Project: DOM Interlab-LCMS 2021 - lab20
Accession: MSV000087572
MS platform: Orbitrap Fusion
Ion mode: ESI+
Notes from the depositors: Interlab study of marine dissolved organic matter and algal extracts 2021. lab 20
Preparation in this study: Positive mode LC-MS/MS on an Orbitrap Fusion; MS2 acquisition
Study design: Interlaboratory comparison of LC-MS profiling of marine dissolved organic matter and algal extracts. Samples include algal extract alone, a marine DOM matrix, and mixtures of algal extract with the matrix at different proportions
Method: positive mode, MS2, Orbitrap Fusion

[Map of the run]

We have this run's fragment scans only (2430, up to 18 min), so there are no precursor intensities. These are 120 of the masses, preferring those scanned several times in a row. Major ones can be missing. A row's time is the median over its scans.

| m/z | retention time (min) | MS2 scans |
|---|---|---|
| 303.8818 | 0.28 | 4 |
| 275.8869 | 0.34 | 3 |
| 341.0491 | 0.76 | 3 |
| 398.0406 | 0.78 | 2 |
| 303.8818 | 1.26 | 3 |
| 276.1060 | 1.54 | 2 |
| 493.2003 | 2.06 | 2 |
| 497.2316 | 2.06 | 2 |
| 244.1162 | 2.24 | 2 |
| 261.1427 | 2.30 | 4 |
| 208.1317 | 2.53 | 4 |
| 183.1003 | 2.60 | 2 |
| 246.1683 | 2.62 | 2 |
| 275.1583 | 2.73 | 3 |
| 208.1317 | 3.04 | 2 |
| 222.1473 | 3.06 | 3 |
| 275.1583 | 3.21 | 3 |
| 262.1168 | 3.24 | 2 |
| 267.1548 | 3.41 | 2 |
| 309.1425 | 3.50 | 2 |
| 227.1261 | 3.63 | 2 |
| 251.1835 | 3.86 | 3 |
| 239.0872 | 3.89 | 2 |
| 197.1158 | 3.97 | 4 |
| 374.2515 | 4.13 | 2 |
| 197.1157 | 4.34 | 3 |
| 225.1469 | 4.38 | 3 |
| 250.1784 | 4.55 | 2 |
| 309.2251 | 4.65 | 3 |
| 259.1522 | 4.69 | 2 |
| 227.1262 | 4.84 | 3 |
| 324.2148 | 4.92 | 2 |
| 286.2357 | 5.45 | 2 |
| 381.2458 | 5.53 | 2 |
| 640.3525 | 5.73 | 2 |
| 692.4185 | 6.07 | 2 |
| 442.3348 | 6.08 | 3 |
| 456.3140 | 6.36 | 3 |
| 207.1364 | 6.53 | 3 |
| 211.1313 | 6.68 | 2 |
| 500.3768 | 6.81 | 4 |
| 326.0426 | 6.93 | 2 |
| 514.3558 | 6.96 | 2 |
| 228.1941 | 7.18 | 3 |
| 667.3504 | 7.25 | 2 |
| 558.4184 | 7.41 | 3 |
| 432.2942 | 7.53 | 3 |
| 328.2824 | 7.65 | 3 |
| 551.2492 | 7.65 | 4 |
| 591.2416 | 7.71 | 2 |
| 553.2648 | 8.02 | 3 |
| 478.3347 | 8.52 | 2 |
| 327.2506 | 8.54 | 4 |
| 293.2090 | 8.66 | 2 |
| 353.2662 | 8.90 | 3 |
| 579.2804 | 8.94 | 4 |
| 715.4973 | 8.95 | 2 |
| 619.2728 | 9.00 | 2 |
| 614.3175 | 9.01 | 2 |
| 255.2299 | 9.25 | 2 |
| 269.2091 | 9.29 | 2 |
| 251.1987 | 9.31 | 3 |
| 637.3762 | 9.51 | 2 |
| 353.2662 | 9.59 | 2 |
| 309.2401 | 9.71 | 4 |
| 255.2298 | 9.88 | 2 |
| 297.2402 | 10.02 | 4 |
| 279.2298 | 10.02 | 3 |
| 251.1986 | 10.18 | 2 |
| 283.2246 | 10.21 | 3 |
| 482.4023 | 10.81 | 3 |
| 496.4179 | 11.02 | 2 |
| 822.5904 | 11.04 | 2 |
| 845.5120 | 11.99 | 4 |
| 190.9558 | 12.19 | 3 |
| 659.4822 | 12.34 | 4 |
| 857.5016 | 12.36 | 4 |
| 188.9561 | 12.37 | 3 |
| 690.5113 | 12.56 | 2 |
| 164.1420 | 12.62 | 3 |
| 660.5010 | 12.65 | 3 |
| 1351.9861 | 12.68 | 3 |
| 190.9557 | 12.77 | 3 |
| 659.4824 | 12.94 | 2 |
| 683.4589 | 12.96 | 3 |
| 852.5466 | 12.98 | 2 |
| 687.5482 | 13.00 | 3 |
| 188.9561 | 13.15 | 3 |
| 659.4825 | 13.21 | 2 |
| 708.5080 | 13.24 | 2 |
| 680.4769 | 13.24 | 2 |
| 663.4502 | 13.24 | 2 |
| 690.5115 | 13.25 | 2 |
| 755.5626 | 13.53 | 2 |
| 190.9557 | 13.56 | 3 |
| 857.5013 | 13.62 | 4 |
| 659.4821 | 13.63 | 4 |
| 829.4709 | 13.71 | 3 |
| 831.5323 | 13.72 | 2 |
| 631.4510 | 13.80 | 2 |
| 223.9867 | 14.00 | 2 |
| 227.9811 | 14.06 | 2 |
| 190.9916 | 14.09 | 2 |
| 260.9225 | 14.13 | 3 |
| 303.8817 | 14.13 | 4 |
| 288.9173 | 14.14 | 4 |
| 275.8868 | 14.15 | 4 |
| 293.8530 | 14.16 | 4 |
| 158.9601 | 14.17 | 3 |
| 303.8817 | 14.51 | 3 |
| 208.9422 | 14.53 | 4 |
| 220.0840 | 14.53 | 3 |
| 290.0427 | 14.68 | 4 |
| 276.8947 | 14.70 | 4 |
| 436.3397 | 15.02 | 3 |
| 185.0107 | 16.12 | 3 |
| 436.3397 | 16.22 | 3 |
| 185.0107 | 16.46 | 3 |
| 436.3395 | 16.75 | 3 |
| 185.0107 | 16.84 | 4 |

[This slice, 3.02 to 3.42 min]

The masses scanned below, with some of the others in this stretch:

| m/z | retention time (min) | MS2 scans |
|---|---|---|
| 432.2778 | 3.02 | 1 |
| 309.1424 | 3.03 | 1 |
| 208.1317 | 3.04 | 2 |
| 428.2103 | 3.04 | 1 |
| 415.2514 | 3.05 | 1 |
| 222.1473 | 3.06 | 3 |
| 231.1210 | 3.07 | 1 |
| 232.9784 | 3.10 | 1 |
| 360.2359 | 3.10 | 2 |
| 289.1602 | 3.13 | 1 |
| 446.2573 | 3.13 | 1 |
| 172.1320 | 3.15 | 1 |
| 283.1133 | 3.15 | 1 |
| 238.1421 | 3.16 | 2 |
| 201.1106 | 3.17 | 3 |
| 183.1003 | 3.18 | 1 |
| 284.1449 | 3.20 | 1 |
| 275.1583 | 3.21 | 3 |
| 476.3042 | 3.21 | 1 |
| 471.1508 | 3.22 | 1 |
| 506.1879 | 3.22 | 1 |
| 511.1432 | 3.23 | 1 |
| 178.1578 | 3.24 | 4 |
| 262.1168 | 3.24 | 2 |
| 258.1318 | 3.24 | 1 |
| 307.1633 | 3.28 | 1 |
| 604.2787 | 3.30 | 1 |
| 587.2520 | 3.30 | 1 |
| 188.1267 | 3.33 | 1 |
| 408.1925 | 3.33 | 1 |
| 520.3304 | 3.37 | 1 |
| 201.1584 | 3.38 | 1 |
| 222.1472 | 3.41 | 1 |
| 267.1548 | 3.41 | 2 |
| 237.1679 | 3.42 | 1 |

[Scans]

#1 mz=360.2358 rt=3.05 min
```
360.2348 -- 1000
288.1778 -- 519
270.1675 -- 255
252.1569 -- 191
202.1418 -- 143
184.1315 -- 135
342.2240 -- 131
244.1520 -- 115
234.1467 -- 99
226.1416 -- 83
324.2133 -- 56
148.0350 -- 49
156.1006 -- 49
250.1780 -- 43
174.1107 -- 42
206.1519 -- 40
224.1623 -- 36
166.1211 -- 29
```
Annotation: Ion C18H34NO6+, likely [M+H]+ of C18H33NO6; structure open.
Fragment ions:
360.2348 C18H34NO6+ (precursor)
342.2240 C18H32NO5+ (H2O lost)
324.2133 C18H30NO4+ (2 H2O lost)
288.1778 C14H26NO5+ (C4H8O lost)
270.1675 C14H24NO4+ (C4H10O2 lost)
250.1780 C15H24NO2+
244.1520 C12H22NO4+
226.1416 C12H20NO3+
224.1623 C13H22NO2+
202.1418 C10H20NO3+
184.1315 C10H18NO2+
174.1107 C8H16NO3+
166.1211 C10H16NO+
156.1006 C8H14NO2+

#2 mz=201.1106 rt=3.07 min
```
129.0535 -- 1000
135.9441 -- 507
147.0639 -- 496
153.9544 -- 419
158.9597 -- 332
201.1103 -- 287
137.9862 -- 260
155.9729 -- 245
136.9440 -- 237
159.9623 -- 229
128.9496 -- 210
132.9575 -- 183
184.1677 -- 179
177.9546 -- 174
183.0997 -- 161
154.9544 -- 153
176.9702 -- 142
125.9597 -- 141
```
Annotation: Ion C10H17O4+, likely [M+H]+ of C10H16O4; structure open. Some main peaks are unassigned, so the spectrum may be mixed.

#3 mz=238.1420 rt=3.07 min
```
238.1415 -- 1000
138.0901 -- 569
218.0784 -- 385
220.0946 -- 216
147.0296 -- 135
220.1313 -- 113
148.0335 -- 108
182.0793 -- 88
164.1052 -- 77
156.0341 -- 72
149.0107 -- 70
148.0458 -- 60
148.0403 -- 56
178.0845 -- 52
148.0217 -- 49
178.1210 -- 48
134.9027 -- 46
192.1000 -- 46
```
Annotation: Ion C13H20NO3+, likely [M+H]+ of C13H19NO3; structure open.

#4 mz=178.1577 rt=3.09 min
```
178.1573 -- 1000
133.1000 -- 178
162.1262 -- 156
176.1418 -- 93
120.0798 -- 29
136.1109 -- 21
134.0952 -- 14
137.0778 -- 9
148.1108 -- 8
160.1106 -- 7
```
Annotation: Ion C12H20N+, likely [M+H]+ of C12H19N; structure open. Likely class: Benzene and substituted derivatives.
Structure candidates for C12H19N [M+H]+, most likely first:
2,6-Diisopropylaniline, CC(C)c1cccc(C(C)C)c1N (0.31)
other (0.69)
Fragment ions:
178.1573 C12H20N+ (precursor)
162.1262 C11H16N+ (CH4 lost)
148.1108 C10H14N+ (C2H6 lost)
136.1109 C9H14N+ (C3H6 lost)
134.0952 C9H12N+ (C3H8 lost)
133.1000 C10H13+ (C2H7N lost)
120.0798 C8H10N+ (C4H10 lost)

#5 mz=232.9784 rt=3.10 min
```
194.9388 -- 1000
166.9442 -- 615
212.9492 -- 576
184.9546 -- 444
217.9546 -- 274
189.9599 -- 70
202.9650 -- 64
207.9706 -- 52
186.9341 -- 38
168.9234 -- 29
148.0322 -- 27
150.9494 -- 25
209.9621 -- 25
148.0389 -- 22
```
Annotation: Likely inorganic or metal-containing ion.

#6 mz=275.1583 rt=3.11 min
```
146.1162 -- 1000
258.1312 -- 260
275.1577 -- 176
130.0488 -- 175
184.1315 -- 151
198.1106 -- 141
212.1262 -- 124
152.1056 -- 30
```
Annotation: Ion C12H23N2O5+, likely [M+H]+ of C12H22N2O5; structure open. Likely class: Carboxylic acids and derivatives.
Fragment ions:
275.1577 C12H23N2O5+ (precursor)
258.1312 C12H20NO5+ (NH3 lost)
212.1262 C11H18NO3+ (CH5NO2 lost)
198.1106 C10H16NO3+ (C2H7NO2 lost)
184.1315 C10H18NO2+ (C2H5NO3 lost)
146.1162 C7H16NO2+
130.0488 C5H8NO3+

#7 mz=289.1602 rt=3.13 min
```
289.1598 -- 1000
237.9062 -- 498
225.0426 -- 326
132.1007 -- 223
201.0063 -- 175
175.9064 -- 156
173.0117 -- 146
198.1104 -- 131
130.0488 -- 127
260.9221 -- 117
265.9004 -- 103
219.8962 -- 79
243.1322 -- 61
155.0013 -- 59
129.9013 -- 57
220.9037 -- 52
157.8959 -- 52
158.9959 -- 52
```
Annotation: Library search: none. No confident formula.

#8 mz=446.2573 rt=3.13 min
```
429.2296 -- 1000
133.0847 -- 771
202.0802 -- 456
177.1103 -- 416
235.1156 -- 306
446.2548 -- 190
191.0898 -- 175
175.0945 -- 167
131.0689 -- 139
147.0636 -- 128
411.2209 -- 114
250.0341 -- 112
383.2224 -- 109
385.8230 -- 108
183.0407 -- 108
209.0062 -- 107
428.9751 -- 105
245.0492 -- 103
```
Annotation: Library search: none. No confident formula. Losses from the precursor: NH3 to 429.2296, H2O + NH3 to 411.2209. Small ions: 147.0636 C6H11O4+, 133.0847 C6H13O3+, 131.0689 C6H11O3+.

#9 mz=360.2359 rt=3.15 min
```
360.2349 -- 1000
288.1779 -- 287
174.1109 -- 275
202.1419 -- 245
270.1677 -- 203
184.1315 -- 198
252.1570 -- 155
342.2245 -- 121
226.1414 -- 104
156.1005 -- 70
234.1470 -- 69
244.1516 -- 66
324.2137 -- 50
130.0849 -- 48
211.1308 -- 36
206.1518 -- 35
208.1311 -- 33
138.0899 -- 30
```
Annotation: Ion C18H34NO6+, likely [M+H]+ of C18H33NO6; structure open.
Fragment ions:
360.2349 C18H34NO6+ (precursor)
342.2245 C18H32NO5+ (H2O lost)
324.2137 C18H30NO4+ (2 H2O lost)
288.1779 C14H26NO5+ (C4H8O lost)
270.1677 C14H24NO4+ (C4H10O2 lost)
244.1516 C12H22NO4+
226.1414 C12H20NO3+
211.1308 C12H19O3+
202.1419 C10H20NO3+
184.1315 C10H18NO2+
174.1109 C8H16NO3+
156.1005 C8H14NO2+
138.0899 C8H12NO+
130.0849 C6H12NO2+

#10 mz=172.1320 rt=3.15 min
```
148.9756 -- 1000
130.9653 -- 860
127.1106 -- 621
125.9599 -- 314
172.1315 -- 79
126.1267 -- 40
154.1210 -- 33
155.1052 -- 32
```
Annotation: Composition C9H18NO2+; not identified further. Some main peaks are unassigned, so the spectrum may be mixed.

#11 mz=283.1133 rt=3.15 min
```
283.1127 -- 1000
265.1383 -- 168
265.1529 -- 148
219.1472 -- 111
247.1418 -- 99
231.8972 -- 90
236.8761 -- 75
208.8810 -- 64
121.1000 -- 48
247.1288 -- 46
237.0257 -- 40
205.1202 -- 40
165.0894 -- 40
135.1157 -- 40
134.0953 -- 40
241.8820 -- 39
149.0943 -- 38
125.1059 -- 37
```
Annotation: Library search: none. No confident formula. Small ions: 125.1059 C7H13N2+, 121.1000 C9H13+.

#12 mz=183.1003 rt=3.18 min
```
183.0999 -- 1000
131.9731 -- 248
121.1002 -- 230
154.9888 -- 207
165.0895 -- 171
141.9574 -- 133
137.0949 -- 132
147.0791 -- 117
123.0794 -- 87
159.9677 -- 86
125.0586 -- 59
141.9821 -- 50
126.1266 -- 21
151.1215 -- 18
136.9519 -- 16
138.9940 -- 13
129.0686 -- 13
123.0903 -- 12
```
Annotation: Composition C10H15O3+; not identified further.
Fragment ions:
183.0999 C10H15O3+ (precursor)
165.0895 C10H13O2+ (H2O lost)
147.0791 C10H11O+ (2 H2O lost)
137.0949 C9H13O+ (CH2O2 lost)
129.0686 C10H9+ (3 H2O lost)
125.0586 C7H9O2+ (C3H6O lost)
123.0794 C8H11O+ (C2H4O2 lost)
121.1002 C9H13+ (CH2O3 lost)

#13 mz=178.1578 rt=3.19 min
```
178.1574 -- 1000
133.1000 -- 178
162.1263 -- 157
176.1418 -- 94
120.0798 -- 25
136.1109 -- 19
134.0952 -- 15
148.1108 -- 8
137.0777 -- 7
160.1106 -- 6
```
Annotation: Ion C12H20N+, likely [M+H]+ of C12H19N; structure open. Likely class: Benzene and substituted derivatives.
Structure candidates for C12H19N [M+H]+, most likely first:
2,6-Diisopropylaniline, CC(C)c1cccc(C(C)C)c1N (0.31)
other (0.69)
Fragment ions:
178.1574 C12H20N+ (precursor)
162.1263 C11H16N+ (CH4 lost)
148.1108 C10H14N+ (C2H6 lost)
136.1109 C9H14N+ (C3H6 lost)
134.0952 C9H12N+ (C3H8 lost)
133.1000 C10H13+ (C2H7N lost)
120.0798 C8H10N+ (C4H10 lost)

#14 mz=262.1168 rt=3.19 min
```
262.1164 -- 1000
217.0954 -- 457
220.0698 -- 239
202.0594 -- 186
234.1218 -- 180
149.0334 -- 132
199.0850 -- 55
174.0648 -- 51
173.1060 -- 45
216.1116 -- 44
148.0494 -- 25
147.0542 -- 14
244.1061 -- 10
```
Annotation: Level 2: Imazapyr | C13H15N3O3 | [M+H]+ | CC(C)C1(C)N=C(c2ncccc2C(=O)O)NC1=O.
Fragment ions:
262.1164 C13H16N3O3+ (precursor)
244.1061 C13H14N3O2+ (H2O lost)
234.1218 C12H16N3O2+ (CO lost)
220.0698 C10H10N3O3+ (C3H6 lost)
217.0954 C12H13N2O2+ (CH3NO lost)
216.1116 C12H14N3O+ (CH2O2 lost)
202.0594 C10H8N3O2+ (C3H8O lost)
199.0850 C12H11N2O+ (CH5NO2 lost)
174.0648 C9H8N3O+ (C4H8O2 lost)
173.1060 C11H13N2+ (C2H3NO3 lost)
149.0334 C7H5N2O2+
148.0494 C7H6N3O+
147.0542 C8H7N2O+

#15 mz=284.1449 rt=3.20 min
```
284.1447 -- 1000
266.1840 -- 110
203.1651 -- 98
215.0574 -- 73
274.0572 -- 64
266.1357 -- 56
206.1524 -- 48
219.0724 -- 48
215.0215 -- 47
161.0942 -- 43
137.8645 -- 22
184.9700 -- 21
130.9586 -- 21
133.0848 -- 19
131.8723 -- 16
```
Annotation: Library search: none. No confident formula. Small ions: 133.0848 C6H13O3+.

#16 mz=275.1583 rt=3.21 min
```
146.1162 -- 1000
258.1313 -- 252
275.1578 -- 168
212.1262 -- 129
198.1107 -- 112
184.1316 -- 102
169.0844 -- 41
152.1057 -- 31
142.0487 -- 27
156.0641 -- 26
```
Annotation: Ion C12H23N2O5+, likely [M+H]+ of C12H22N2O5; structure open. Likely class: Carboxylic acids and derivatives.
Fragment ions:
275.1578 C12H23N2O5+ (precursor)
258.1313 C12H20NO5+ (NH3 lost)
212.1262 C11H18NO3+ (CH5NO2 lost)
198.1107 C10H16NO3+ (C2H7NO2 lost)
184.1316 C10H18NO2+ (C2H5NO3 lost)
169.0844 C9H13O3+
146.1162 C7H16NO2+

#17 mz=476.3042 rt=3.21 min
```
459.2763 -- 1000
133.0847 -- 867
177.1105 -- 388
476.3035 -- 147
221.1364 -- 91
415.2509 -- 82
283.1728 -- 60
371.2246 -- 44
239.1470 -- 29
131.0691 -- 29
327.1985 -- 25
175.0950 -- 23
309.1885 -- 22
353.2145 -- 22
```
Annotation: [M+NH4]+ of C20H42O11, probably decaethylene glycol, OCCOCCOCCOCCOCCOCCOCCOCCOCCOCCO. Likely class: Organooxygen compounds.
Structure candidates for C20H42O11 [M+NH4]+, most likely first:
decaethylene glycol, OCCOCCOCCOCCOCCOCCOCCOCCOCCOCCO (0.85)
other (0.15)
Fragment ions:
476.3035 C20H46NO11+ (precursor)
459.2763 C20H43O11+ (NH3 lost)
415.2509 C18H39O10+ (*OCCOCCOCCOCCOCCOCCOCCOCCOCCO)
371.2246 C16H35O9+ (*OCCOCCOCCOCCOCCOCCOCCOCCO)
283.1728 C12H27O7+ (*OCCOCCOCCOCCOCCOCCO)
221.1364 C10H21O5+ (*CCOCCOCCOCCOCCO)
177.1105 C8H17O4+ (*CCOCCOCCOCCO)
133.0847 C6H13O3+ (*CCOCCOCCO)

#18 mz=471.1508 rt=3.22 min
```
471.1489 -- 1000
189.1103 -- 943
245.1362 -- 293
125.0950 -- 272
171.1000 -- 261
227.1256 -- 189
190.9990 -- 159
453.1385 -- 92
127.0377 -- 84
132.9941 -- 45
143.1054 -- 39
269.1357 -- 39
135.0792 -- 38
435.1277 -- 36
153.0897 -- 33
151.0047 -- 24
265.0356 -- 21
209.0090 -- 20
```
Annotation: A weak lead: SQMG 9:1;O2, C18H32O13S, [M+H-H2O]+.
Fragment ions:
471.1489 C18H31O12S+ (precursor)
453.1385 C18H29O11S+ (H2O lost)
269.1357 C14H21O5+
245.1362 C12H21O5+
227.1256 C12H19O4+
190.9990 C6H7O5S+
189.1103 C9H17O4+
171.1000 C9H15O3+
143.1054 C8H15O2+
132.9941 C4H5O3S+
127.0377 C6H7O3+
125.0950 C8H13O+

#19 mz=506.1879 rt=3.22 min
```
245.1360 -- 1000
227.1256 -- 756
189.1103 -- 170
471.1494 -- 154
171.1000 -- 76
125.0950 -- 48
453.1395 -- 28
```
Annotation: Elutes with scan 18, and the two masses fit one molecule, C18H32O13S, as [M+H-H2O]+ there and [M+NH4]+ here. A weak lead: SQMG 9:1;O2, C18H32O13S, [M+NH4]+.
Fragment ions:
471.1494 C18H31O12S+ (H2O + NH3 lost)
245.1360 C12H21O5+
227.1256 C12H19O4+
189.1103 C9H17O4+
171.1000 C9H15O3+
125.0950 C8H13O+

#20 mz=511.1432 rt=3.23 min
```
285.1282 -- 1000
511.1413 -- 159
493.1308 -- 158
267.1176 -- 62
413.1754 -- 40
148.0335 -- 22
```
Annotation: A weak lead: SQMG 9:1;O2, C18H32O13S, [M+Na]+. This ion alone may not settle the call.
Fragment ions:
511.1413 C18H32NaO13S+ (precursor)
493.1308 C18H30NaO12S+ (H2O lost)
285.1282 C12H22NaO6+

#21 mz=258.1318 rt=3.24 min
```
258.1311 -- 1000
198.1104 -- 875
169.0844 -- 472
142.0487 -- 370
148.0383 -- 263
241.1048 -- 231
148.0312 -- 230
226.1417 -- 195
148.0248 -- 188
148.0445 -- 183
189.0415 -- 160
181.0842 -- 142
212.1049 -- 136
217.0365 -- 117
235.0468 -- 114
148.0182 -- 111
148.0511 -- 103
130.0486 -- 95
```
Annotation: Elutes with scan 6, and the two masses fit one molecule, C12H22N2O5, as [M+H]+ there and [M+H-NH3]+ here. That would make the ion C12H20NO5+.
Fragment ions:
258.1311 C12H20NO5+ (precursor)
241.1048 C12H17O5+ (NH3 lost)
198.1104 C10H16NO3+ (C2H4O2 lost)
181.0842 C10H13O3+ (C2H7NO2 lost)
169.0844 C9H13O3+ (C3H7NO2 lost)
148.0511 C9H8O2+•
142.0487 C6H8NO3+
130.0486 C5H8NO3+

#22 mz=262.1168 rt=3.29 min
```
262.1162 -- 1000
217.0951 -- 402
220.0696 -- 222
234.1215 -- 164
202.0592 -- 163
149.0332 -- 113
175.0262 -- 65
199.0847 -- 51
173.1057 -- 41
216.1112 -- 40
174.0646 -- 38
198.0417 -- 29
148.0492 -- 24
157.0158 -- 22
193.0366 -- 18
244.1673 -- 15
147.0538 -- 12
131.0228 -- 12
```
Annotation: Neutral formula C13H15N3O3 ([M+H]+); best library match Imazapyr, SMILES CC(C)C1(C)N=C(c2ncccc2C(=O)O)NC1=O.
Fragment ions:
262.1162 C13H16N3O3+ (precursor)
234.1215 C12H16N3O2+ (CO lost)
220.0696 C10H10N3O3+ (C3H6 lost)
217.0951 C12H13N2O2+ (CH3NO lost)
216.1112 C12H14N3O+ (CH2O2 lost)
202.0592 C10H8N3O2+ (C3H8O lost)
199.0847 C12H11N2O+ (CH5NO2 lost)
174.0646 C9H8N3O+ (C4H8O2 lost)
173.1057 C11H13N2+ (C2H3NO3 lost)
149.0332 C7H5N2O2+
148.0492 C7H6N3O+
147.0538 C8H7N2O+

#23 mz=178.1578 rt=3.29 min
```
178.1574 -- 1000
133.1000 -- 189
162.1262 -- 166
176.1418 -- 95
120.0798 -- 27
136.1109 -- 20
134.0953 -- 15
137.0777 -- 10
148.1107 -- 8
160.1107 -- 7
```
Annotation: Ion C12H20N+, likely [M+H]+ of C12H19N; structure open. Likely class: Benzene and substituted derivatives.
Structure candidates for C12H19N [M+H]+, most likely first:
2,6-Diisopropylaniline, CC(C)c1cccc(C(C)C)c1N (0.31)
other (0.69)
Fragment ions:
178.1574 C12H20N+ (precursor)
162.1262 C11H16N+ (CH4 lost)
148.1107 C10H14N+ (C2H6 lost)
136.1109 C9H14N+ (C3H6 lost)
134.0953 C9H12N+ (C3H8 lost)
133.1000 C10H13+ (C2H7N lost)
120.0798 C8H10N+ (C4H10 lost)

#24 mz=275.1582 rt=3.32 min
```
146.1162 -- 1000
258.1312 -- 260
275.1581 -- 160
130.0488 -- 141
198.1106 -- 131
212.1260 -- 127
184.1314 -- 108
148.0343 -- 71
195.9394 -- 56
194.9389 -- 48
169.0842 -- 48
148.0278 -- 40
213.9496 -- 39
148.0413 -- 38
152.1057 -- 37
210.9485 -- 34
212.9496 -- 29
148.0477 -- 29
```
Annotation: Ion C12H23N2O5+, likely [M+H]+ of C12H22N2O5; structure open. Likely class: Carboxylic acids and derivatives.
Fragment ions:
275.1581 C12H23N2O5+ (precursor)
258.1312 C12H20NO5+ (NH3 lost)
212.1260 C11H18NO3+ (CH5NO2 lost)
198.1106 C10H16NO3+ (C2H7NO2 lost)
184.1314 C10H18NO2+ (C2H5NO3 lost)
169.0842 C9H13O3+
146.1162 C7H16NO2+
130.0488 C5H8NO3+

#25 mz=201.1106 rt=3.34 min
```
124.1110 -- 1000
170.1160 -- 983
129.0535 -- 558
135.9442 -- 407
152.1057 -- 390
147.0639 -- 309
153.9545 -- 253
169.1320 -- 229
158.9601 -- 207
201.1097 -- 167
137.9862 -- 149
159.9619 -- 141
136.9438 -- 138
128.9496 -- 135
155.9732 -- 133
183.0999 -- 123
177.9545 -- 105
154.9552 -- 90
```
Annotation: Composition C10H17O4+; not identified further. A better scan would help confirm this.

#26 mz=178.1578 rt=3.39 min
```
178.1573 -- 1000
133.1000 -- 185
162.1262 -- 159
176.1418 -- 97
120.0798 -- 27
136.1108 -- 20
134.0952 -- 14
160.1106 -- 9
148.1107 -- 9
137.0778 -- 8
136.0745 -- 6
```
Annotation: Ion C12H20N+, likely [M+H]+ of C12H19N; structure open. Likely class: Benzene and substituted derivatives.
Structure candidates for C12H19N [M+H]+, most likely first:
2,6-Diisopropylaniline, CC(C)c1cccc(C(C)C)c1N (0.31)
other (0.69)
Fragment ions:
178.1573 C12H20N+ (precursor)
162.1262 C11H16N+ (CH4 lost)
148.1107 C10H14N+ (C2H6 lost)
136.1108 C9H14N+ (C3H6 lost)
134.0952 C9H12N+ (C3H8 lost)
133.1000 C10H13+ (C2H7N lost)
120.0798 C8H10N+ (C4H10 lost)

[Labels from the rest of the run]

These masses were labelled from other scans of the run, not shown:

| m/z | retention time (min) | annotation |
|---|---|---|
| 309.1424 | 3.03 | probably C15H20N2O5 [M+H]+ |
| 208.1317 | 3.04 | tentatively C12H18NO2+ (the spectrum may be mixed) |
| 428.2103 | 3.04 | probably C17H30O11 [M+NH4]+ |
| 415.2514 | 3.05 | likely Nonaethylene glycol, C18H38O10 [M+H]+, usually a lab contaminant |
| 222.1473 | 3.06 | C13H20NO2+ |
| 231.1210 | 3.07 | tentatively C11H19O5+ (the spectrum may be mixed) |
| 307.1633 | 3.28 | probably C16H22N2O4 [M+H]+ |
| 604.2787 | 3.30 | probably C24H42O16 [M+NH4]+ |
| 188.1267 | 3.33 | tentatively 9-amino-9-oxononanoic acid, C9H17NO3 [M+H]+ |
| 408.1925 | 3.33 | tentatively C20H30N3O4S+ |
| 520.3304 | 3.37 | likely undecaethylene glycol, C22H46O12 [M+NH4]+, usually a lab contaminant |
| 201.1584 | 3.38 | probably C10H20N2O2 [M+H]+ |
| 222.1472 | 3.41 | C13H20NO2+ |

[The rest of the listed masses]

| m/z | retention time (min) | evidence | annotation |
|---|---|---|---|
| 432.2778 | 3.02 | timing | probably [M+NH4]+ of the molecule that gives 415.2514 (likely Nonaethylene glycol), usually a lab contaminant |
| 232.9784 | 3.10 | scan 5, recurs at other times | probably an inorganic or metal-containing ion (perhaps background, or a peak's tail) |
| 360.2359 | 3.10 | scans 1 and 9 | probably C18H33NO6 [M+H]+ |
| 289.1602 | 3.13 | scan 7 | unknown |
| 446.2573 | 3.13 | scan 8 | unknown |
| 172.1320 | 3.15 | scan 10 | probably C9H18NO2+ (the spectrum may be mixed) |
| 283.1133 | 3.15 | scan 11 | unknown |
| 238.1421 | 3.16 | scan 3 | probably C13H19NO3 [M+H]+ |
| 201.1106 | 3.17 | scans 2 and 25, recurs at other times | probably C10H16O4 [M+H]+ (the spectrum may be mixed) (perhaps background, or a peak's tail) |
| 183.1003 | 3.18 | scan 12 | C10H15O3+ |
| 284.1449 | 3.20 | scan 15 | unknown |
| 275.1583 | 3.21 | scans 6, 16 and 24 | probably C12H22N2O5 [M+H]+ |
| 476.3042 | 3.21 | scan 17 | likely decaethylene glycol, C20H42O11 [M+NH4]+, usually a lab contaminant |
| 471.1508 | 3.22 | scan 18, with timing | probably [M+H-H2O]+ of the molecule that gives 506.1879 (tentatively SQMG 9:1;O2) |
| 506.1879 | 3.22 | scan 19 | tentatively SQMG 9:1;O2, C18H32O13S [M+NH4]+ |
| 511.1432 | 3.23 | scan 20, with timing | probably [M+Na]+ of the molecule that gives 506.1879 (tentatively SQMG 9:1;O2) |
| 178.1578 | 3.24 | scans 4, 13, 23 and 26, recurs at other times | probably C12H19N [M+H]+ (perhaps background, or a peak's tail) |
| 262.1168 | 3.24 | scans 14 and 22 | putatively Imazapyr, C13H15N3O3 [M+H]+ |
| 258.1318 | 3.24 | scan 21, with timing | probably [M+H-NH3]+ of the molecule that gives 275.1583 (C12H22N2O5) |
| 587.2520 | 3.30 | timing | probably [M+H]+ of the molecule that gives 604.2787 (C24H42O16) |
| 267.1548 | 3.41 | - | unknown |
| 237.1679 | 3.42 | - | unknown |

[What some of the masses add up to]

- At 3.05 min, 2 masses probably come from one molecule, likely Nonaethylene glycol (C18H38O10), usually a lab contaminant: 415.2514 [M+H]+ and 432.2778 [M+NH4]+.
- At 3.21 min, 2 masses probably come from one molecule, C12H22N2O5: 275.1583 [M+H]+ and 258.1318 [M+H-NH3]+.
- At 3.22 min, 3 masses probably come from one molecule, tentatively SQMG 9:1;O2 (C18H32O13S): 506.1879 [M+NH4]+, 511.1432 [M+Na]+ and 471.1508 [M+H-H2O]+.
- At 3.30 min, 2 masses probably come from one molecule, C24H42O16: 604.2787 [M+NH4]+ and 587.2520 [M+H]+.